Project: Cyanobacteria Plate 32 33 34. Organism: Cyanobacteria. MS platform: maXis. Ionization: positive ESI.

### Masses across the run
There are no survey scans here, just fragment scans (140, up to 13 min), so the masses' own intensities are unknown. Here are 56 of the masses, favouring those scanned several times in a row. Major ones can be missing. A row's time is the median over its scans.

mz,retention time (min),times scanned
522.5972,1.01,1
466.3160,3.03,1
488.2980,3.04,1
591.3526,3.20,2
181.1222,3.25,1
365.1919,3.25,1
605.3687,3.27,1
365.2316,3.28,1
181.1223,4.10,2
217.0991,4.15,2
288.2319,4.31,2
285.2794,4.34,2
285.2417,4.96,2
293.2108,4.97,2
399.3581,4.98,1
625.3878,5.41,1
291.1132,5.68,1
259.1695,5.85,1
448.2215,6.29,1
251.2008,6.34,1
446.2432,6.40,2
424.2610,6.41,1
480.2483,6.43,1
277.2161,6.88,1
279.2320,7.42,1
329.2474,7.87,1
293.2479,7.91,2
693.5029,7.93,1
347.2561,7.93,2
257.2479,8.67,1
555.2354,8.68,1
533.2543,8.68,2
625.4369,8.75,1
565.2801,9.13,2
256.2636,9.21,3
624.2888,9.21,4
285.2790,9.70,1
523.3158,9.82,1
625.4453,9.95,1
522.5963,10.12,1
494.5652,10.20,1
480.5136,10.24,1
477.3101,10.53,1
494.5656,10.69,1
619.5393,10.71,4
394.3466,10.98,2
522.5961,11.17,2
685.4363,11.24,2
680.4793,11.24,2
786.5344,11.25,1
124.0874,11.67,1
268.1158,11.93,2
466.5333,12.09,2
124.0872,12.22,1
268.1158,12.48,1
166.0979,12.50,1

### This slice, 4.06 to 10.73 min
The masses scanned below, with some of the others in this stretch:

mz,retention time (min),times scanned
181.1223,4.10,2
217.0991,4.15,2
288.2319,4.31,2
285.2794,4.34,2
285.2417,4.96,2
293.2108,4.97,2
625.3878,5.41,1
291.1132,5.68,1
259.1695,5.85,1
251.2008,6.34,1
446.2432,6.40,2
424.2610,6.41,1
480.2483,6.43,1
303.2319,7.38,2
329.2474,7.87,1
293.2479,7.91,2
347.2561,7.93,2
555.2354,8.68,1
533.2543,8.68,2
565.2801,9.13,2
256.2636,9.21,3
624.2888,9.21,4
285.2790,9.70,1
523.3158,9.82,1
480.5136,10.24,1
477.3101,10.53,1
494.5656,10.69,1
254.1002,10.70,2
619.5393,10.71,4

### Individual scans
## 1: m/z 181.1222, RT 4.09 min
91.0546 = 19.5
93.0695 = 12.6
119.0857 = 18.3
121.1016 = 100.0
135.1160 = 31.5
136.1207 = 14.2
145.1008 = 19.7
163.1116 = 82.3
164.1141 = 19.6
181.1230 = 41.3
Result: The ion is C11H17O2+.
Peak formulas, by exact mass:
  91.0546 C7H7+
  93.0695 C7H9+
  119.0857 C9H11+
  121.1016 C9H13+
  135.1160 C10H15+
  145.1008 C11H13+
  163.1116 C11H15O+
  181.1230 precursor

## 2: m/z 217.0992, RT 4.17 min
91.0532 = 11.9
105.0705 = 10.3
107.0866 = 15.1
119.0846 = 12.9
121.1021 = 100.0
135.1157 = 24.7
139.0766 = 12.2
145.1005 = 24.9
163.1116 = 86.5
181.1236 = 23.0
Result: Tentative composition C11H18ClO2+.
Peak formulas, by exact mass:
  91.0532 C7H7+
  105.0705 C8H9+
  119.0846 C9H11+
  121.1021 C9H13+
  135.1157 C10H15+
  145.1005 C11H13+
  163.1116 C11H15O+
Possible structures for C11H17ClO2 [M+H]+ (probability):
  CC12CCC(Cl)C(C)(C)C1CC(=O)O2 (0.17)
  CC1(C)C2CCC1(CC(=O)O)C(Cl)C2 (0.04)
  something else (0.79)

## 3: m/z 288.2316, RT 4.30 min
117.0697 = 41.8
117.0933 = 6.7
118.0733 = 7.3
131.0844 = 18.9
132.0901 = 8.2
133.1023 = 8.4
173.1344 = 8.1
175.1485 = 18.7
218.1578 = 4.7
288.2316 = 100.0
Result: The ion is C19H30NO+. This scan alone may not settle the call.
Peak formulas, by exact mass:
  117.0697 C9H9+
  131.0844 C10H11+
  175.1485 C13H19+
  288.2316 precursor

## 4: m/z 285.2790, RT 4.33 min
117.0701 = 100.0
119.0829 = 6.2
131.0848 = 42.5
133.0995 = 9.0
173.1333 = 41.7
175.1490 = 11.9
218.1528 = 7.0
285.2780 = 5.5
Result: Tentative composition C18H37O2+.

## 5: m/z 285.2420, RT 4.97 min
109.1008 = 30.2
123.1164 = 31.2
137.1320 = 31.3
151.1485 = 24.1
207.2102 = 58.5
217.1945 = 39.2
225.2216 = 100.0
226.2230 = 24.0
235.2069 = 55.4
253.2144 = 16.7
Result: The ion is C17H33O3+.
Peak formulas, by exact mass:
  109.1008 C8H13+
  123.1164 C9H15+
  137.1320 C10H17+
  151.1485 C11H19+
  207.2102 C15H27+
  217.1945 C16H25+
  225.2216 C15H29O+
  235.2069 C16H27O+
  253.2144 C16H29O2+

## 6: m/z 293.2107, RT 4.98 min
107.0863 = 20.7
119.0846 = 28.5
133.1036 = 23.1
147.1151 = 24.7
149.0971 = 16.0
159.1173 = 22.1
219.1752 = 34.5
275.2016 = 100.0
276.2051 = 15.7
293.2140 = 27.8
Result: The ion is C18H29O3+.
Peak formulas, by exact mass:
  107.0863 C8H11+
  119.0846 C9H11+
  149.0971 C10H13O+
  159.1173 C12H15+
  219.1752 C15H23O+
  275.2016 C18H27O2+
  293.2140 precursor

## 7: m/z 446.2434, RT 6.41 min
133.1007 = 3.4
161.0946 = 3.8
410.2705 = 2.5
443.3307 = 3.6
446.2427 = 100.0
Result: [M+Na]+ of C24H38ClNO3; a weak lead is CCCCCC(CC=CCCC(=O)NCC(=CCl)C1=C(C)CCC(C)C1=O)OC or something close to it. Likely class: Prenol lipids. This ion alone may not settle the call.
Peak formulas, by exact mass:
  133.1007 C10H13+
  161.0946 C9H14NaO+
  446.2427 precursor

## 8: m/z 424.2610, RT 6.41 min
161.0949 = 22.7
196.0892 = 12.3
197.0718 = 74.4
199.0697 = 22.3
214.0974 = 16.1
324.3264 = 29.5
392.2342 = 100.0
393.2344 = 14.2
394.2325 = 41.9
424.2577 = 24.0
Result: Appears at about the same time as scan 7, and the two masses fit one molecule, C24H38ClNO3, as [M+Na]+ there and [M+H]+ here. [M+H]+ of C24H38ClNO3; a weak lead is CCCCCC(CC=CCCC(=O)NCC(=CCl)C1=C(C)CCC(C)C1=O)OC or something close to it. Likely class: Prenol lipids.
Peak formulas, by exact mass:
  161.0949 C11H13O+
  196.0892 C11H15ClN+
  197.0718 C11H14ClO+
  214.0974 C14H14O2+•
  392.2342 C23H35ClNO2+
  424.2577 precursor

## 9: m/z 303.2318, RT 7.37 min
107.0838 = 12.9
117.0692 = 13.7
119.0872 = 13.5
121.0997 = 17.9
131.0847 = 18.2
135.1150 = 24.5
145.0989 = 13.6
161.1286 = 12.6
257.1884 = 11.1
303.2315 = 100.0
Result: The ion is C20H31O2+.

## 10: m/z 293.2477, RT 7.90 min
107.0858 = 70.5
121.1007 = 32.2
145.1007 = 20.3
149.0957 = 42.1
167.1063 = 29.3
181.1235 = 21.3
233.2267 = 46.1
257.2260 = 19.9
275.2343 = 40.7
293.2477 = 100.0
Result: A weak lead: FA 19:3, C19H32O2, [M+H]+.
Peak formulas, by exact mass:
  107.0858 C8H11+
  121.1007 C9H13+
  145.1007 C11H13+
  149.0957 C10H13O+
  167.1063 C10H15O2+
  233.2267 C17H29+
  257.2260 C19H29+
  293.2477 precursor

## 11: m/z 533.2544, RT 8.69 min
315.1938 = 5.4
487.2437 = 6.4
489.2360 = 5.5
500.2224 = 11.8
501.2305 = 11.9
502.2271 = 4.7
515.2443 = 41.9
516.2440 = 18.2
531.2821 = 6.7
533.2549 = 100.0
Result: Likely formula C33H32N4O3 ([M+H]+, ion C33H33N4O3+). Likely class: Tetrapyrroles and derivatives. This scan alone may not settle the call.
Peak formulas, by exact mass:
  500.2224 C32H28N4O2+•
  501.2305 C32H29N4O2+
  515.2443 C33H31N4O2+
  533.2549 precursor

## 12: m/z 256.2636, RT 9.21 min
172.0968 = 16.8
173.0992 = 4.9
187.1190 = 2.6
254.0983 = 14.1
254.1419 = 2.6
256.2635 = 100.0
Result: Tentative composition C16H34NO+.

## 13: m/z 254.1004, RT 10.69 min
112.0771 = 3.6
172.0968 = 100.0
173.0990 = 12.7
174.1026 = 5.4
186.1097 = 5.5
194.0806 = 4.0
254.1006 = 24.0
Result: Likely formula C10H17NO5 ([M+Na]+, ion C10H17NNaO5+). Likely class: Carboxylic acids and derivatives.
Peak formulas, by exact mass:
  172.0968 C8H14NO3+
  194.0806 C10H12NO3+
  254.1006 precursor
Possible structures for C10H17NO5 [M+Na]+ (probability):
  2-[acetyl(2-acetyloxyethyl)amino]ethyl acetate, CC(=O)OCCN(CCOC(C)=O)C(C)=O (0.42)
  (2-acetamido-3-acetyloxybutyl) acetate, CC(=O)NC(COC(C)=O)C(C)OC(C)=O (0.04)
  CC(=O)OCC(COC(C)=O)N(C)C(C)=O (in silico) (0.03)
  something else (0.51)

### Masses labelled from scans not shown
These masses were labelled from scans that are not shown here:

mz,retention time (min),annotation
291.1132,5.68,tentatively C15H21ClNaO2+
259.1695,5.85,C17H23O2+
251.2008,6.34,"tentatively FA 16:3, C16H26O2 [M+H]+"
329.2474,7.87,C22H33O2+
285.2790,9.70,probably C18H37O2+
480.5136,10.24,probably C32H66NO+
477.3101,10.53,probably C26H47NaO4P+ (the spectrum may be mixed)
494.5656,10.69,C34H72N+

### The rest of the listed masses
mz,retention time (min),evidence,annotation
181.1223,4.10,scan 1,C11H17O2+
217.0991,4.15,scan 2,tentatively C11H18ClO2+
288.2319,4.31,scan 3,probably C19H30NO+
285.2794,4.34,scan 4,tentatively C18H37O2+
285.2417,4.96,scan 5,C17H33O3+
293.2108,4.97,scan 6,C18H29O3+
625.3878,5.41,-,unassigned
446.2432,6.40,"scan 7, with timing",probably [M+Na]+ of the molecule that gives 424.2610 (C24H38ClNO3)
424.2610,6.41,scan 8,"tentatively CCCCCC(CC=CCCC(=O)NCC(=CCl)C1=C(C)CCC(C)C1=O)OC or an isomer, C24H38ClNO3 [M+H]+"
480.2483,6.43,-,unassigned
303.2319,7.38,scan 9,probably C20H31O2+
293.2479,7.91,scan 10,"tentatively FA 19:3, C19H32O2 [M+H]+"
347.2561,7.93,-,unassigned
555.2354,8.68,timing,probably [M+Na]+ of the molecule that gives 533.2543 (C33H32N4O3)
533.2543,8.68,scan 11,probably C33H32N4O3 [M+H]+
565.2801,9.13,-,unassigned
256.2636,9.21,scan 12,tentatively C16H34NO+
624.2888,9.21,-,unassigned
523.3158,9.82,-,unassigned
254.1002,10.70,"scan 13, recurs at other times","probably C10H17NO5 [M+Na]+ (perhaps background, or a peak's tail)"
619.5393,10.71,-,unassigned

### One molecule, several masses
- At 6.41 min, 2 masses probably come from one molecule, tentatively CCCCCC(CC=CCCC(=O)NCC(=CCl)C1=C(C)CCC(C)C1=O)OC or an isomer (C24H38ClNO3): 424.2610 [M+H]+ and 446.2432 [M+Na]+.
- At 8.68 min, 2 masses probably come from one molecule, C33H32N4O3: 533.2543 [M+H]+ and 555.2354 [M+Na]+.